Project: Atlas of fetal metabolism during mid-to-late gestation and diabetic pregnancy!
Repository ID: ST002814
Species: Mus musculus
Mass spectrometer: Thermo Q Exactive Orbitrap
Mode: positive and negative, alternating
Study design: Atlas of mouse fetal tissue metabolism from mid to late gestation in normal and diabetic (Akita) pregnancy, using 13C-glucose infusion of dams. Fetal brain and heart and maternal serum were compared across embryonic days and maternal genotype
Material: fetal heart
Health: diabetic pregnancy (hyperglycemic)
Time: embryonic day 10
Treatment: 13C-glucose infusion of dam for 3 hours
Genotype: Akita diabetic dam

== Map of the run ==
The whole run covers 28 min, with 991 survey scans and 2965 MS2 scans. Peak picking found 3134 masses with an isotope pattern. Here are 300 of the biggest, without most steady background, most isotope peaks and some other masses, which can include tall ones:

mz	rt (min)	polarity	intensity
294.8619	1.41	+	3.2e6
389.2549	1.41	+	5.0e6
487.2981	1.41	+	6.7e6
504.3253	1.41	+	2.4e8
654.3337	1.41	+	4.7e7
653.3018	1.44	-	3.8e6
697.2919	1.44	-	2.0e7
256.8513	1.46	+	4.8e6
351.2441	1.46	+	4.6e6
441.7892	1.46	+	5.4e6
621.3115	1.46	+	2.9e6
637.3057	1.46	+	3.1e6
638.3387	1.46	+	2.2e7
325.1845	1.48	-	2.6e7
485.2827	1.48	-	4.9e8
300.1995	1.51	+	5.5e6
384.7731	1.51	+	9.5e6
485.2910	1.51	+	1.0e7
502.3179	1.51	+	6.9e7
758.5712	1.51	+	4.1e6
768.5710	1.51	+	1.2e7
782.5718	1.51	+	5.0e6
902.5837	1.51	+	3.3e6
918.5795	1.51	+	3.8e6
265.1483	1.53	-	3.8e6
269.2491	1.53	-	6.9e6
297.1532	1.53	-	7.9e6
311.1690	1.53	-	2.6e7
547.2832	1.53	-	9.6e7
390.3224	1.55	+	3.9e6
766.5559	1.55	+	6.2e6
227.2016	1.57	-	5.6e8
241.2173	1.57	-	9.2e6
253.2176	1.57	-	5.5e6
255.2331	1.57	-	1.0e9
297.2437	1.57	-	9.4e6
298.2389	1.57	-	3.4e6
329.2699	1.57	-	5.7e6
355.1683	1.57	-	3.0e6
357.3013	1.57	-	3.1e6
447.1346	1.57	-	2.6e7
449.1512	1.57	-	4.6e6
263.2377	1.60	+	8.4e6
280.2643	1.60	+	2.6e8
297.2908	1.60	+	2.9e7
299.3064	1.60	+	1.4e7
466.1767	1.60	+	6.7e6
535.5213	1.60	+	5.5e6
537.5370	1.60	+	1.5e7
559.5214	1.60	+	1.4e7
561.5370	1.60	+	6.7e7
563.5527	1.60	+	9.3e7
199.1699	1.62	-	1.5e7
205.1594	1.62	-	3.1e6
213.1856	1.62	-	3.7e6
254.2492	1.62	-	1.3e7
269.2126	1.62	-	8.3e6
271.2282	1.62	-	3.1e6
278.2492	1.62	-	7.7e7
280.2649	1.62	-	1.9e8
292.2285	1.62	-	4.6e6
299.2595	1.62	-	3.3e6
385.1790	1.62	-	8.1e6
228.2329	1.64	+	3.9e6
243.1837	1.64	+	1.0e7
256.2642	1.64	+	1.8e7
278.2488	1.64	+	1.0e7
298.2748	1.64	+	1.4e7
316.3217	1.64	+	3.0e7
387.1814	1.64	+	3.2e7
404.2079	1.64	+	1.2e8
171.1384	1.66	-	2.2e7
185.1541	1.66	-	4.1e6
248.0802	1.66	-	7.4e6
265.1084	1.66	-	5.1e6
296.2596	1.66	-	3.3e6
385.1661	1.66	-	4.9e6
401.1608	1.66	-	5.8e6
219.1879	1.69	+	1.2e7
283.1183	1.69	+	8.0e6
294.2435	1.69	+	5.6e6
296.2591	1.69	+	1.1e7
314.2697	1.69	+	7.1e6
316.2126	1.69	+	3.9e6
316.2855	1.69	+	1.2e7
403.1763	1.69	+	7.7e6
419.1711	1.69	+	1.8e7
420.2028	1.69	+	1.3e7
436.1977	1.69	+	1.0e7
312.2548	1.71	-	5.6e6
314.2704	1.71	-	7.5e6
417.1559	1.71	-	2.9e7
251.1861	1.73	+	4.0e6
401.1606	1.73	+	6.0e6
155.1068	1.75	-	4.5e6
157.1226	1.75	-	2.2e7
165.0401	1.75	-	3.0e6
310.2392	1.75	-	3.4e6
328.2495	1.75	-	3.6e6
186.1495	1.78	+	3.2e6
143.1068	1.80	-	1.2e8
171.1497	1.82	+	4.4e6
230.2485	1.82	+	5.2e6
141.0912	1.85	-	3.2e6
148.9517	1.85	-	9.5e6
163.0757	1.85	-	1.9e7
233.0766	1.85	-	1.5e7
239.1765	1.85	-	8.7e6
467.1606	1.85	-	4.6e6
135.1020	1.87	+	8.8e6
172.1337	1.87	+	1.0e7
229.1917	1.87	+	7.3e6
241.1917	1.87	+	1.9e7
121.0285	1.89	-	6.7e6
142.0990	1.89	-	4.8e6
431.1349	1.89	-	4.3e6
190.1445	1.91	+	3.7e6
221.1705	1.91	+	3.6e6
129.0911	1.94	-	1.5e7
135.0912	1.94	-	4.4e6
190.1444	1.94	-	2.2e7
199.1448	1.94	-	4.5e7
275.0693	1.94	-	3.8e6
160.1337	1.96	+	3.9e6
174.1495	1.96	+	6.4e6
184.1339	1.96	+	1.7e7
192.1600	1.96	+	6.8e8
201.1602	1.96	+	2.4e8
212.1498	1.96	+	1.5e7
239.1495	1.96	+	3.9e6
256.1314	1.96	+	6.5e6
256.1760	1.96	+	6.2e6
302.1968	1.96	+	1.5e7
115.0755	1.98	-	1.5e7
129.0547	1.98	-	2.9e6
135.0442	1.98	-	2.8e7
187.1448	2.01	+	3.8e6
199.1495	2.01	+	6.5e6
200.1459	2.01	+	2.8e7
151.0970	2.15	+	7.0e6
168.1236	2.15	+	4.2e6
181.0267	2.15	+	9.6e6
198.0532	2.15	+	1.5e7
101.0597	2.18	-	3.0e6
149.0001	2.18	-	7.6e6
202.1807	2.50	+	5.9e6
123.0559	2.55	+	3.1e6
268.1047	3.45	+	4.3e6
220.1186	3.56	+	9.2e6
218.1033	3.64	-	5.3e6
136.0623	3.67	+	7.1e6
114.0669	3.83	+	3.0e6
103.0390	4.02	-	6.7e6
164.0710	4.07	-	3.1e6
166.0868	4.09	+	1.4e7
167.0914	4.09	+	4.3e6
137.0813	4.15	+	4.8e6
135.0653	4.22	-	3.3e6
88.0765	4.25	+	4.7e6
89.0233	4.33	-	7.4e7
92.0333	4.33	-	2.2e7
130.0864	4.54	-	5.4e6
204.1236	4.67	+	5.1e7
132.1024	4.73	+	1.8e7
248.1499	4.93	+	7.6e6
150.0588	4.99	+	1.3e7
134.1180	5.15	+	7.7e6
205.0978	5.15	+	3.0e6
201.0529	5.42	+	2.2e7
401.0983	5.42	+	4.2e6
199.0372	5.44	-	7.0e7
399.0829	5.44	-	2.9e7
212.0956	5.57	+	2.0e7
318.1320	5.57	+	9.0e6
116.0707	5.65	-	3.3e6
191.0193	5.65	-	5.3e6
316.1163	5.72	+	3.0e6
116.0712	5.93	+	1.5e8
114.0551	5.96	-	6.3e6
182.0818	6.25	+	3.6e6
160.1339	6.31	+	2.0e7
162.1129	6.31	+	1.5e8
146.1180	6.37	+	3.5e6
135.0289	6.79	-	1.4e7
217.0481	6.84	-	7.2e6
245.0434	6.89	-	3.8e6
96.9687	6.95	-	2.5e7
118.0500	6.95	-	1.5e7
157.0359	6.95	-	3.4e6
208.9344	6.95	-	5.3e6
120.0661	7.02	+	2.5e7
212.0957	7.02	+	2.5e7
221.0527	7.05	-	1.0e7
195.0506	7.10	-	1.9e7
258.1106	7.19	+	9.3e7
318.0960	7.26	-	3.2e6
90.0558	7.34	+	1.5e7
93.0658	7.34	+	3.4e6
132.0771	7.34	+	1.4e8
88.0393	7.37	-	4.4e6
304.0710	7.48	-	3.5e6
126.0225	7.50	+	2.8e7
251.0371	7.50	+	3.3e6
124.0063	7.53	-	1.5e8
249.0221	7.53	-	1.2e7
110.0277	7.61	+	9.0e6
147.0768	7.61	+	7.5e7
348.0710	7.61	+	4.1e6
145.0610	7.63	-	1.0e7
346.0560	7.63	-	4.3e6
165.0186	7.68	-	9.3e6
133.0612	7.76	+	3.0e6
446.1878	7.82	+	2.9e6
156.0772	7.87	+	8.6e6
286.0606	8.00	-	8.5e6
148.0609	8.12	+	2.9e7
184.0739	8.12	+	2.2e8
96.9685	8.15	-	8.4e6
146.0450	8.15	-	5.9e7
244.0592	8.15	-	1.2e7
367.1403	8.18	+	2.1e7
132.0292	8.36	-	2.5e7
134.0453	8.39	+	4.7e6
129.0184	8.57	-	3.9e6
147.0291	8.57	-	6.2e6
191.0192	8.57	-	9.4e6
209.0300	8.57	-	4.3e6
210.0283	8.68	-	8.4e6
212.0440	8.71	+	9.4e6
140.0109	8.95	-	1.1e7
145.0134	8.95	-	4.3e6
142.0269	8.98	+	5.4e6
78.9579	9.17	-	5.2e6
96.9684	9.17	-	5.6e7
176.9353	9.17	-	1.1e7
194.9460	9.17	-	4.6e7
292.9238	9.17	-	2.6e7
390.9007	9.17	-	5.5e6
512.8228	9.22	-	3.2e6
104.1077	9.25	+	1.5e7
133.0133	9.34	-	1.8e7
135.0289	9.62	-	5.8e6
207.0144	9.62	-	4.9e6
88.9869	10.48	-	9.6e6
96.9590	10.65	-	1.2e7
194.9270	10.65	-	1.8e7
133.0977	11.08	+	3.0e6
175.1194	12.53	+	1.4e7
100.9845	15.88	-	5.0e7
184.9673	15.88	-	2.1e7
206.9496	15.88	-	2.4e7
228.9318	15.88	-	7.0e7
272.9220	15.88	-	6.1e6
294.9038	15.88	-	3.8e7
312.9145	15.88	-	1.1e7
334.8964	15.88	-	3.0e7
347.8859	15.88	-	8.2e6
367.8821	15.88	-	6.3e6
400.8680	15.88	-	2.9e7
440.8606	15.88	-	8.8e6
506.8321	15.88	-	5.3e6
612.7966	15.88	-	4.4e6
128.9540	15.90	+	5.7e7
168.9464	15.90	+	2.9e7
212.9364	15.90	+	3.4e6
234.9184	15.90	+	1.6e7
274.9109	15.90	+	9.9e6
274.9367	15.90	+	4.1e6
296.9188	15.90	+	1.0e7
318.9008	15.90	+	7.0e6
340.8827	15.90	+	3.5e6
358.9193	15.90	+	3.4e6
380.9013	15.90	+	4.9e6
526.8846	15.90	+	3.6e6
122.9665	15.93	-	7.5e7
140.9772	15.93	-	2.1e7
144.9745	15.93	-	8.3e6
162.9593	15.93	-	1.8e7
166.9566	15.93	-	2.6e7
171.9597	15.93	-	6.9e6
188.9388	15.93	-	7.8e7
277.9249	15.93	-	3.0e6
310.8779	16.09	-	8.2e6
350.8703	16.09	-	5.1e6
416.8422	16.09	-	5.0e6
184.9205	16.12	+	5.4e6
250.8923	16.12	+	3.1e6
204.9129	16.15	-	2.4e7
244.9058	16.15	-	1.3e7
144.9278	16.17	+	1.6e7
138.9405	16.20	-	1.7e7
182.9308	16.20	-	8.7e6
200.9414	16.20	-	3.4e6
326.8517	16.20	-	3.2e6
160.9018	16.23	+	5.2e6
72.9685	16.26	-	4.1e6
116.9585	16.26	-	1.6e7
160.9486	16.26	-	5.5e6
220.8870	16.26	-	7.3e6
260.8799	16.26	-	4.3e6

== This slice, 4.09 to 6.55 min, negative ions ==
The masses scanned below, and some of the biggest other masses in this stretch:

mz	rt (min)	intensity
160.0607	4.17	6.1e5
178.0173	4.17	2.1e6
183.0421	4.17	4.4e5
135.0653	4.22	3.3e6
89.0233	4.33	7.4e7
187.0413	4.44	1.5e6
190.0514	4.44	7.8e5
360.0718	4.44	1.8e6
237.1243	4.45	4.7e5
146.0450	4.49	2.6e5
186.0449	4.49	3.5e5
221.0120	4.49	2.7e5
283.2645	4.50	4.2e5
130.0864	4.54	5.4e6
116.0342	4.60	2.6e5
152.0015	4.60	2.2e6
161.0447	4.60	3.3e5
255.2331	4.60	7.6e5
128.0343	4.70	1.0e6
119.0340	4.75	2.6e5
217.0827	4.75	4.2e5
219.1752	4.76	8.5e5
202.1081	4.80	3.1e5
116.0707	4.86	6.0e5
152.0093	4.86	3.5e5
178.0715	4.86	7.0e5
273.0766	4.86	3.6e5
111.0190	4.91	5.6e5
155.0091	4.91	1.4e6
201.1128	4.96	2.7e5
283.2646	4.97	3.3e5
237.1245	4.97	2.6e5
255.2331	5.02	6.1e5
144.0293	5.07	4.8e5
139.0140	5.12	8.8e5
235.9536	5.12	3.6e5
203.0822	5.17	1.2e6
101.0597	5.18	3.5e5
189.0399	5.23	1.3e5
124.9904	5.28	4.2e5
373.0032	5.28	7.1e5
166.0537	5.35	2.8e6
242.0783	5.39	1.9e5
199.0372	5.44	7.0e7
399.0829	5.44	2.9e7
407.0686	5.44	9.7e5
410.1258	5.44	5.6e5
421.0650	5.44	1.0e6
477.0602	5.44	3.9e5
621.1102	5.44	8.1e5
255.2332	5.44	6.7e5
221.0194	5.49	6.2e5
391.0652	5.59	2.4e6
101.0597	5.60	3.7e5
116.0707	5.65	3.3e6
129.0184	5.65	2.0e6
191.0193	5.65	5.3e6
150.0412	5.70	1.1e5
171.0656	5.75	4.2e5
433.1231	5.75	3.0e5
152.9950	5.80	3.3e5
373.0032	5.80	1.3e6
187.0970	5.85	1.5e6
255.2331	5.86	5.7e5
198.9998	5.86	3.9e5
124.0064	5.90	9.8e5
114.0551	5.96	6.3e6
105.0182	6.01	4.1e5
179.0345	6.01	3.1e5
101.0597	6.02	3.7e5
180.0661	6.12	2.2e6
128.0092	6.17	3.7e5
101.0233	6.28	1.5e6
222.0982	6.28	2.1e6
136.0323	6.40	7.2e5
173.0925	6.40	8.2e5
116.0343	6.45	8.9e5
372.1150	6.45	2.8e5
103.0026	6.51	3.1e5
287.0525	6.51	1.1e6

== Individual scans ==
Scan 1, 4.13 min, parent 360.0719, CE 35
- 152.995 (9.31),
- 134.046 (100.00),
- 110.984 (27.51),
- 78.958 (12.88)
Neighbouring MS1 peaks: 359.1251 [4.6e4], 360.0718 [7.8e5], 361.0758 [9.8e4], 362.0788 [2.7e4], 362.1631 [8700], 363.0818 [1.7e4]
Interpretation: [M-H]- of C11H16N5O7P, probably COP(=O)(O)OCC1OC(n2cnc3c(N)ncnc32)C(O)C1O. Likely class: Purine nucleotides.
Peaks: 134.046: C4H8NO4-
Possible structures for C11H16N5O7P [M-H]- (probability): COP(=O)(O)OCC1OC(n2cnc3c(N)ncnc32)C(O)C1O 0.72 | COP(=O)(O)OC1C(CO)OC(n2cnc3c(N)ncnc32)C1O 0.03 | something else 0.25

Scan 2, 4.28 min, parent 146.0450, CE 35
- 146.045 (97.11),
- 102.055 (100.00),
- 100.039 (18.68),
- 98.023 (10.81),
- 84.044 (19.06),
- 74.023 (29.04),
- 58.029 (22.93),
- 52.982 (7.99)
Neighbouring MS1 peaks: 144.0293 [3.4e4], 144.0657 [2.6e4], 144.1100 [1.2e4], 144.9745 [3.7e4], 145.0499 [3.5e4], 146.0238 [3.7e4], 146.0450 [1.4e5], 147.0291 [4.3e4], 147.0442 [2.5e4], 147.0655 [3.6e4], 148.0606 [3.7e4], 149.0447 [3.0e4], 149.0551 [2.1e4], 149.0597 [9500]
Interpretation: Losses from the precursor: CO2 to 102.055, CH2O2 to 100.039. No formula scored well. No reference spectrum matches.

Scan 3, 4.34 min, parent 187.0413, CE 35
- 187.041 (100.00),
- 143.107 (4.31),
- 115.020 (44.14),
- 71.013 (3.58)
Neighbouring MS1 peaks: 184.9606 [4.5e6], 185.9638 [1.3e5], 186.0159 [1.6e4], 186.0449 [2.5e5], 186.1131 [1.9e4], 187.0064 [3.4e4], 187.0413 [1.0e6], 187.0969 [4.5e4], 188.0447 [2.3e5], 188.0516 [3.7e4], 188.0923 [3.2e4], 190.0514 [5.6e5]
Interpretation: Candidate ion formulas, none certain: C11H7O3- 0.42. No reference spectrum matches.

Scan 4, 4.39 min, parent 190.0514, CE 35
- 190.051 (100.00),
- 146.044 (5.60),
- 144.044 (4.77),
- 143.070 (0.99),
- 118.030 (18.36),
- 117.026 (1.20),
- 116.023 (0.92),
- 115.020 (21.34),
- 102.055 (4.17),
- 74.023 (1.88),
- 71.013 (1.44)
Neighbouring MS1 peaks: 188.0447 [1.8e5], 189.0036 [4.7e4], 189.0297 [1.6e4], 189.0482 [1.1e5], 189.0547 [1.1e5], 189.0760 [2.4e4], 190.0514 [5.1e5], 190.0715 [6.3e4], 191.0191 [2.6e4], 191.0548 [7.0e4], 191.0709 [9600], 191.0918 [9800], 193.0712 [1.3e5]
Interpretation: Best ion formula, uncertain: C10H8NO3-.
Peaks: 118.030: C7H4NO- (loss of C3H4O2) | 190.051: C10H8NO3- (precursor)

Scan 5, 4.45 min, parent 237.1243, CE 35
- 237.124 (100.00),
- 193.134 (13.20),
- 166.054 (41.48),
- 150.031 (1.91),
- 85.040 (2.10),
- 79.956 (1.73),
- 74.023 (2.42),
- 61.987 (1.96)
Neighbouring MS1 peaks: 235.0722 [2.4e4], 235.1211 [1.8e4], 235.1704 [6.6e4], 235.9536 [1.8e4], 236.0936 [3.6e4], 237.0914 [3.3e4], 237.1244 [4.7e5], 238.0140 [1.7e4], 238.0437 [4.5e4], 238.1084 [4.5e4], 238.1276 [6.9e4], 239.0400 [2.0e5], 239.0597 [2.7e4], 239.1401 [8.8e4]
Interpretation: Best ion formula, uncertain: C12H17N2O3-. A better scan would help confirm this.

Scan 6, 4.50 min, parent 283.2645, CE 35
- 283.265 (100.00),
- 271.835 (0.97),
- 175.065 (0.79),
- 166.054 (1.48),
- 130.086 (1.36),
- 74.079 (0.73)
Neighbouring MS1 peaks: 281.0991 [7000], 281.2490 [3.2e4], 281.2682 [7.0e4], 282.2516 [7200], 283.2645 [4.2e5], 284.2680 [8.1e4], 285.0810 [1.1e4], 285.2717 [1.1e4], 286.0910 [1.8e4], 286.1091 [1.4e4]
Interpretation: Best ion formula, uncertain: C18H35O2-.

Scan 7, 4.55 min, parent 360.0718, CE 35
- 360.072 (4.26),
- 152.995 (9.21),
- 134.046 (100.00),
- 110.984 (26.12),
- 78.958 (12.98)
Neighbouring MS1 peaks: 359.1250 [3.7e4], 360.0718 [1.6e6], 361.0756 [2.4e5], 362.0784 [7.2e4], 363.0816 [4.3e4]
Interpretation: [M-H]- of C11H16N5O7P, probably COP(=O)(O)OCC1OC(n2cnc3c(N)ncnc32)C(O)C1O. Likely class: Purine nucleotides.
Peaks: 134.046: C4H8NO4- | 360.072: C11H15N5O7P- (precursor)
Possible structures for C11H16N5O7P [M-H]- (probability): COP(=O)(O)OCC1OC(n2cnc3c(N)ncnc32)C(O)C1O 0.72 | COP(=O)(O)OC1C(CO)OC(n2cnc3c(N)ncnc32)C1O 0.03 | something else 0.25

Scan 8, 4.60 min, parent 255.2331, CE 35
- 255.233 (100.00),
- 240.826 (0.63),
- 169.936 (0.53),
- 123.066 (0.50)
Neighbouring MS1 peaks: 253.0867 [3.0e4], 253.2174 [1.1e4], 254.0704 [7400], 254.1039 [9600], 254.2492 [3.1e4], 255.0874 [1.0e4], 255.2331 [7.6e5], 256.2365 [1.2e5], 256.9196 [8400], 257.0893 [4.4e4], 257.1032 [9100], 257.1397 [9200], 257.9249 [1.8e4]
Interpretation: Best ion formula, uncertain: C16H31O2-.

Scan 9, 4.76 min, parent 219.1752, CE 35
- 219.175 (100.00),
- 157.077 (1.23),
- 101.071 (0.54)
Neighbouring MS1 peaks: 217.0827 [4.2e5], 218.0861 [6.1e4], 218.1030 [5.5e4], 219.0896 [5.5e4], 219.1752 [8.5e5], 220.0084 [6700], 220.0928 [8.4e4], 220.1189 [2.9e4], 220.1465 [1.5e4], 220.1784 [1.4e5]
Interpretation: Best ion formula, uncertain: C15H23O-. A better scan would help confirm this.

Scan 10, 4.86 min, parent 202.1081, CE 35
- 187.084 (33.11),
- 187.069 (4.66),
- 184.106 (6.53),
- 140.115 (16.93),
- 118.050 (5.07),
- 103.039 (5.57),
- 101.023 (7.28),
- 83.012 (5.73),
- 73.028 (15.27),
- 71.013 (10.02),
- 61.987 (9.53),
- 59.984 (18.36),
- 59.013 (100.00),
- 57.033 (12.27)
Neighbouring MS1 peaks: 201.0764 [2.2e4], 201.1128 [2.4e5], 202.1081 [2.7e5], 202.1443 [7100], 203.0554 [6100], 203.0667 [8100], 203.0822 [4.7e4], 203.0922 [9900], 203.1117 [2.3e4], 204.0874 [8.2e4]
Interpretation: C9H16NO4-; most likely C9H17NO4 as [M-H]-. No structure assigned.

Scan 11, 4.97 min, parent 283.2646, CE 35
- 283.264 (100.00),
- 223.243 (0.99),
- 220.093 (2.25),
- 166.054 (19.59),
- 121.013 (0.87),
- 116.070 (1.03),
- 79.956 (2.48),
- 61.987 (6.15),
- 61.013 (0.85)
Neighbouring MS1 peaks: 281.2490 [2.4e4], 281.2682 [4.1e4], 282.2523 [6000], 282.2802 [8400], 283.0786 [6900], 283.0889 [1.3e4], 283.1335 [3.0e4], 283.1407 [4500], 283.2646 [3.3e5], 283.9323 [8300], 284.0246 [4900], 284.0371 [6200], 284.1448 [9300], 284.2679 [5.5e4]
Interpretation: Best ion formula, uncertain: C18H35O2-.

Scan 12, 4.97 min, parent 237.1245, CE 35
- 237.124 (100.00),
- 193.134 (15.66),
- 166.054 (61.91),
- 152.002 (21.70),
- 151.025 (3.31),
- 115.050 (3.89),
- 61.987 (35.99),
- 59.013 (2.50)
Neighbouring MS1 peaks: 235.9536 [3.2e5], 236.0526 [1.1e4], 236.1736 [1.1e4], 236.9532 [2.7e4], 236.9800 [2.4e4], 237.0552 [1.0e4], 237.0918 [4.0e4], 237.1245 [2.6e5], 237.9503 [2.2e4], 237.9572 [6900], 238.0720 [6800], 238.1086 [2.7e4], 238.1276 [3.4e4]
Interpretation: Best ion formula, uncertain: C12H17N2O3-. A better scan would help confirm this.

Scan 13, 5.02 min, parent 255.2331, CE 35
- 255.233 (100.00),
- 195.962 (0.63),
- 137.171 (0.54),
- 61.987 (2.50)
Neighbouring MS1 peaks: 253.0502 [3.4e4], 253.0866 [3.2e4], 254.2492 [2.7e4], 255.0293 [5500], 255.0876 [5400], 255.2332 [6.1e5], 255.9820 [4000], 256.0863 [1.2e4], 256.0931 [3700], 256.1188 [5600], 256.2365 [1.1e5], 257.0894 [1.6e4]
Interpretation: Best ion formula, uncertain: C16H31O2-.

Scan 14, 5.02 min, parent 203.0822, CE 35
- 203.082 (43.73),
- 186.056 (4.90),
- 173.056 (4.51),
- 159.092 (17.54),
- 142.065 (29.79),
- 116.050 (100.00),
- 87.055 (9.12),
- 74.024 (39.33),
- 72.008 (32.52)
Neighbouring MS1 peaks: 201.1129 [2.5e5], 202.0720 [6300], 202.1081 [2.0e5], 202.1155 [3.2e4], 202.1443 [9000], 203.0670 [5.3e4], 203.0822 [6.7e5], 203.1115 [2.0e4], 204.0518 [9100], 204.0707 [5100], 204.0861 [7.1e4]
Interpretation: Best ion formula, uncertain: C11H11N2O2-. The call may need more than this one scan.

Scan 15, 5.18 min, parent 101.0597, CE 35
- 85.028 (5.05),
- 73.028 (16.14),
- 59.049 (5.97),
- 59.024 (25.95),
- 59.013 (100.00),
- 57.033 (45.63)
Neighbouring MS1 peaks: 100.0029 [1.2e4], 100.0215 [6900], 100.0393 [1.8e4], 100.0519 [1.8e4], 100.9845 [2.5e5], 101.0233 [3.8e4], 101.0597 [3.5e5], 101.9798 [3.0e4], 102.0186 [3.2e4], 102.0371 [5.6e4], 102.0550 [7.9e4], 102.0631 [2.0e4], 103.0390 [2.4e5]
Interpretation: Losses from the precursor: C2H4 to 73.028, C3H6 to 59.013. No formula scored well. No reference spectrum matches.

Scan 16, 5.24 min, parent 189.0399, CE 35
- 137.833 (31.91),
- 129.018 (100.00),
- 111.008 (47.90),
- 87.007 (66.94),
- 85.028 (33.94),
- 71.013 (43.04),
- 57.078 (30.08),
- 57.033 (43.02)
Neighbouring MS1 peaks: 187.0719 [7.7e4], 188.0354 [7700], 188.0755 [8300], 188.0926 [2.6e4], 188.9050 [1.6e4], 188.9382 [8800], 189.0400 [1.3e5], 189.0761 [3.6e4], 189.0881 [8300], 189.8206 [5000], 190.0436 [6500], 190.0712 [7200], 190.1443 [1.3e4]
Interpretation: Best ion formula, uncertain: C7H9O6-.

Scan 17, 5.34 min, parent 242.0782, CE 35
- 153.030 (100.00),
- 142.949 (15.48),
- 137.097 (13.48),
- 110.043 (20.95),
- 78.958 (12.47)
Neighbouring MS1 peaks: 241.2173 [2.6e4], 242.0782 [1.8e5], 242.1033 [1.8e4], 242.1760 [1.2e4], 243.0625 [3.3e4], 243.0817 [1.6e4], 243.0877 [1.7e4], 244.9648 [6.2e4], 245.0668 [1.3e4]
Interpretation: The ion is C9H12N3O5-. A better scan would help confirm this.

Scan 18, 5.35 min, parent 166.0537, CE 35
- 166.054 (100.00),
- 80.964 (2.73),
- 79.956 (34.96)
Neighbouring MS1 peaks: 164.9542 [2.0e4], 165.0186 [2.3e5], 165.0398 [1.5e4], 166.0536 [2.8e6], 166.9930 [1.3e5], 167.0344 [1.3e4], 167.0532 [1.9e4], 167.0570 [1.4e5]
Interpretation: Likely inorganic or metal-containing ion. A better scan would help confirm this.

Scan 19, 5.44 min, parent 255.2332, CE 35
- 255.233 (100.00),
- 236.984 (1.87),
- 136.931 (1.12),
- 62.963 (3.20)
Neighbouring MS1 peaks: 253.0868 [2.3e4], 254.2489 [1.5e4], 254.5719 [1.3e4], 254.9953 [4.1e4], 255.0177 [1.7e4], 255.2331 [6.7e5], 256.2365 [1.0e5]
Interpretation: C16H31O2-; most likely C16H32O2 as [M-H]-. No structure assigned.

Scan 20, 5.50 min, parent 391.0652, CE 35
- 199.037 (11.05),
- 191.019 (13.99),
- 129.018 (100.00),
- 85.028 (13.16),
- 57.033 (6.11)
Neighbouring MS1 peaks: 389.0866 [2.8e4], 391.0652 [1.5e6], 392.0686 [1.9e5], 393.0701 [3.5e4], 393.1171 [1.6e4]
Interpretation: No formula scored well. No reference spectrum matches.

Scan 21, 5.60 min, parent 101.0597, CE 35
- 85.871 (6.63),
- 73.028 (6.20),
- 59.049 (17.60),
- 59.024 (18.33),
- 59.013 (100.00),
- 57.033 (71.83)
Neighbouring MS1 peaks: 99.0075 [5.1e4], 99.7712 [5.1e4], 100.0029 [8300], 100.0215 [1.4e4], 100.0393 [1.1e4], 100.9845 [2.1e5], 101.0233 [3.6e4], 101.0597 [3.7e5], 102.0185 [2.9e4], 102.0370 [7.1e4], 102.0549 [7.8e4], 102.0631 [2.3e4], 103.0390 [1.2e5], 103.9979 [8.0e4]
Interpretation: Losses from the precursor: C2H2O to 59.049, C3H6 to 59.013. No formula scored well. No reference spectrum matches.

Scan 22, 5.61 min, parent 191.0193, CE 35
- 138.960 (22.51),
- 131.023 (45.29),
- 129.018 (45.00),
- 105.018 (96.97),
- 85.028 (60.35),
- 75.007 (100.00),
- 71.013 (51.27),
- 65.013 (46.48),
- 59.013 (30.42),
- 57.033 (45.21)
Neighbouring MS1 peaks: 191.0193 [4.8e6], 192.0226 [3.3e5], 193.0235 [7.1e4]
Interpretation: Best ion formula, uncertain: C6H7O7-. A better scan would help confirm this.

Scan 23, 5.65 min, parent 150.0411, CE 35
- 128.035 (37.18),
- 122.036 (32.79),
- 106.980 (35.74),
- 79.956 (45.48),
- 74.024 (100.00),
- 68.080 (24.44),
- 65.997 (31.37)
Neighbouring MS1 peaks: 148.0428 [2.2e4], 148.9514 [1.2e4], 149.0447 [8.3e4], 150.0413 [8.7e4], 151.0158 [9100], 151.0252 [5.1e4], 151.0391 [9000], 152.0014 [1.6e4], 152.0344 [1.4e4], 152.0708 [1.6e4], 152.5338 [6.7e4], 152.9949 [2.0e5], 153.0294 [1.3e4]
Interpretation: Best ion formula, uncertain: C4H8NO5-. Much of the strong signal is not assigned to this ion.

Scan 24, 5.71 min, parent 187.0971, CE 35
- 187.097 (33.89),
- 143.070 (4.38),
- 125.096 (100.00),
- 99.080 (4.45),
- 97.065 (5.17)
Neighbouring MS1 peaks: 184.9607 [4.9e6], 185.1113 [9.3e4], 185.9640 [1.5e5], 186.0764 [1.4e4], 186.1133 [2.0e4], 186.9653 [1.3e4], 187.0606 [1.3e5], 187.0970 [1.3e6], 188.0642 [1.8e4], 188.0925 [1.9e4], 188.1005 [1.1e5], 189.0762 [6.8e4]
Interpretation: The ion is C9H15O4-. A better scan would help confirm this.

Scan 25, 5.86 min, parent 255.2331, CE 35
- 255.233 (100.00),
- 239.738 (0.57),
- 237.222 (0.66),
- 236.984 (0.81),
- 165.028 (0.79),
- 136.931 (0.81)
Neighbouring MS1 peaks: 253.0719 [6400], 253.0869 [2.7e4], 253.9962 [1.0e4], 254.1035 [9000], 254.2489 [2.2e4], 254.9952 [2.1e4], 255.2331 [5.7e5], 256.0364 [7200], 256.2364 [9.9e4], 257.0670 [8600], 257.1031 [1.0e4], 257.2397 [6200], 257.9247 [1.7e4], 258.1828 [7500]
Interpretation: Best ion formula, uncertain: C16H31O2-.

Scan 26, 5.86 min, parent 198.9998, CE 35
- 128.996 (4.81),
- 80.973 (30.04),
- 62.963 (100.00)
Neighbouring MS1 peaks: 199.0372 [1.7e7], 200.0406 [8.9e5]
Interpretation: Likely inorganic or metal-containing ion. The spectrum may be mixed.

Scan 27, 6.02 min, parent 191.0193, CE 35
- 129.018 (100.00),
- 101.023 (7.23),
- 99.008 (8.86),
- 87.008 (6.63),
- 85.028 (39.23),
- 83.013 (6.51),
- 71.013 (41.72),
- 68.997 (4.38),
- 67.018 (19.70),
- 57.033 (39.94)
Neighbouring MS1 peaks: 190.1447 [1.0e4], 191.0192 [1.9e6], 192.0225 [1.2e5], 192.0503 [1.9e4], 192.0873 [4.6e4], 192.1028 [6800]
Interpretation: The ion is C6H7O7-.

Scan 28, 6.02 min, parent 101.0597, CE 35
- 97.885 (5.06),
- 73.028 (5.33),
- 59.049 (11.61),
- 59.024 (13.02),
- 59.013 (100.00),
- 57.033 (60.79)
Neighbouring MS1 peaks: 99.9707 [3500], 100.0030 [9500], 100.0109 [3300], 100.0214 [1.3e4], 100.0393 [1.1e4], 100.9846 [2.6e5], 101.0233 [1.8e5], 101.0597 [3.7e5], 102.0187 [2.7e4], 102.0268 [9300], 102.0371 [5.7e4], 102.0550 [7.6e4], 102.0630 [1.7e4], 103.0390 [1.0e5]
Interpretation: Losses from the precursor: C3H6 to 59.013. No formula scored well. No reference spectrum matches. The spectrum may be mixed.

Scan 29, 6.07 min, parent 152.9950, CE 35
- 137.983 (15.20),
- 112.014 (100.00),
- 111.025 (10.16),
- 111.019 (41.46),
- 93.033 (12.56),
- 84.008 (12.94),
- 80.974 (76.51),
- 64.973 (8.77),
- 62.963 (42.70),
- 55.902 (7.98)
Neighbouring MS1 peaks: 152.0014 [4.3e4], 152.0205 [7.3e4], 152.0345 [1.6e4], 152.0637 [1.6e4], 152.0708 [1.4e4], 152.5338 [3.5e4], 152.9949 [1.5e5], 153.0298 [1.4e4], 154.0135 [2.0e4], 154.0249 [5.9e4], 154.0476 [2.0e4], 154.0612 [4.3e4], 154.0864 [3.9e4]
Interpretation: Likely inorganic or metal-containing ion. A better scan would help confirm this.

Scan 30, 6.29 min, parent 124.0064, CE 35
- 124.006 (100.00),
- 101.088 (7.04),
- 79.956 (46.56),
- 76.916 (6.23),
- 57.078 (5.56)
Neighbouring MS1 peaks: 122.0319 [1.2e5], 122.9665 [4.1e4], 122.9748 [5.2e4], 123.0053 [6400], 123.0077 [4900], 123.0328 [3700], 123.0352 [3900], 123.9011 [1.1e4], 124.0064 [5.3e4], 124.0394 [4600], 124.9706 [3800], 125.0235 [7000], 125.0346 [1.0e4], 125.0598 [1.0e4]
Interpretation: Likely inorganic or metal-containing ion.

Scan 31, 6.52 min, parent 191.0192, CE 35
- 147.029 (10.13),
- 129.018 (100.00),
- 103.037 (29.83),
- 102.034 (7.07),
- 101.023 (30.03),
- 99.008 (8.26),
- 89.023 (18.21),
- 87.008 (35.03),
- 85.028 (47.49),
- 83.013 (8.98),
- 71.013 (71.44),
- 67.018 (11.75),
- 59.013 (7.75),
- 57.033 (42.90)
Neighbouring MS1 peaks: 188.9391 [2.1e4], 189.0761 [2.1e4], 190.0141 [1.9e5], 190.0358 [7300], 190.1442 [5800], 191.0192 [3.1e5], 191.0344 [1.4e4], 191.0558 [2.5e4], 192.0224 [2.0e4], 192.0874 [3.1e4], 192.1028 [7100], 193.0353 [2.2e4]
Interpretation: The ion is C6H7O7-.

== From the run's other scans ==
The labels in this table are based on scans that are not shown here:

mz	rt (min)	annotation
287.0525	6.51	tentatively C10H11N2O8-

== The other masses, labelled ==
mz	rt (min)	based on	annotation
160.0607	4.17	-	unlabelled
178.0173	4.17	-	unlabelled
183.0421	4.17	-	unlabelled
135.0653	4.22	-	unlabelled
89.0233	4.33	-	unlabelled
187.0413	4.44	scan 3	unlabelled
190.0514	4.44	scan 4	tentatively C10H8NO3-
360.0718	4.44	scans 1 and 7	likely COP(=O)(O)OCC1OC(n2cnc3c(N)ncnc32)C(O)C1O, C11H16N5O7P [M-H]-
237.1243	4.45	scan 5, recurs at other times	tentatively C12H17N2O3- (perhaps background, or a peak's tail)
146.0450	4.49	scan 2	unlabelled
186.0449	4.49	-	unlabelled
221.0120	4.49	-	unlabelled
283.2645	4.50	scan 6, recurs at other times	tentatively C18H35O2- (perhaps background, or a peak's tail)
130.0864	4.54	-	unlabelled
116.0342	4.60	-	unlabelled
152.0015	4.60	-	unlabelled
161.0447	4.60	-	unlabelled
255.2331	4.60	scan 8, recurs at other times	tentatively C16H31O2- (perhaps background, or a peak's tail)
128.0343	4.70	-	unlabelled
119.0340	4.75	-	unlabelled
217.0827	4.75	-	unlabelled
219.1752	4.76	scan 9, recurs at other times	tentatively C15H23O- (perhaps background, or a peak's tail)
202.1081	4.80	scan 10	probably C9H17NO4 [M-H]-
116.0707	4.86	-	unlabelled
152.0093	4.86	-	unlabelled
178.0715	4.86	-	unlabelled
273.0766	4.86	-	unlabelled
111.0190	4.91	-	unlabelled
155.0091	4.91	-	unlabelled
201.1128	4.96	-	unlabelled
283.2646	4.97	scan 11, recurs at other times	tentatively C18H35O2- (perhaps background, or a peak's tail)
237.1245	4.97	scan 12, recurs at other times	tentatively C12H17N2O3- (perhaps background, or a peak's tail)
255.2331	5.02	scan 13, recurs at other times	tentatively C16H31O2- (perhaps background, or a peak's tail)
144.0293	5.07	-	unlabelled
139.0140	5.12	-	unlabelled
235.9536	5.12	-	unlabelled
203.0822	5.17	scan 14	tentatively C11H11N2O2-
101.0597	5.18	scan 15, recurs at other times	unlabelled (perhaps background, or a peak's tail)
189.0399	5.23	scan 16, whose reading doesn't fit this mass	unlabelled
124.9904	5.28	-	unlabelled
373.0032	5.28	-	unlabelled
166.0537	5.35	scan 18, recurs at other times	probably an inorganic or metal-containing ion (perhaps background, or a peak's tail)
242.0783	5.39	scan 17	probably C9H12N3O5-
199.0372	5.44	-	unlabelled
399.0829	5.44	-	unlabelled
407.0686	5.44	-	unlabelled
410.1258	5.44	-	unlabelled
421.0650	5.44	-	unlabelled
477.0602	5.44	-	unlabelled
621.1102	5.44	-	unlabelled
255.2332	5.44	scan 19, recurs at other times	probably C16H32O2 [M-H]- (perhaps background, or a peak's tail)
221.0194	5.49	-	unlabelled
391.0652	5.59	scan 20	unlabelled
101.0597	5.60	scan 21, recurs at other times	unlabelled (perhaps background, or a peak's tail)
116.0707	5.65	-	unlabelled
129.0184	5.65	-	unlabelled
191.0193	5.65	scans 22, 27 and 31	tentatively C6H7O7-
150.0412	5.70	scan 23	tentatively C4H8NO5- (the spectrum may be mixed)
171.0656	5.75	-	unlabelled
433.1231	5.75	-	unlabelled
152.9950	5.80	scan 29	probably an inorganic or metal-containing ion
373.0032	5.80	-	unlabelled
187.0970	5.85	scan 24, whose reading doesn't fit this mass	unlabelled
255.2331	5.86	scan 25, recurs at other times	tentatively C16H31O2- (perhaps background, or a peak's tail)
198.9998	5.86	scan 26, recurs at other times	probably an inorganic or metal-containing ion (perhaps background, or a peak's tail)
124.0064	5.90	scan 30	probably an inorganic or metal-containing ion
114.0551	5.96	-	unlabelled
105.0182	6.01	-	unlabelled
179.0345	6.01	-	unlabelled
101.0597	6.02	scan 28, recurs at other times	unlabelled (perhaps background, or a peak's tail)
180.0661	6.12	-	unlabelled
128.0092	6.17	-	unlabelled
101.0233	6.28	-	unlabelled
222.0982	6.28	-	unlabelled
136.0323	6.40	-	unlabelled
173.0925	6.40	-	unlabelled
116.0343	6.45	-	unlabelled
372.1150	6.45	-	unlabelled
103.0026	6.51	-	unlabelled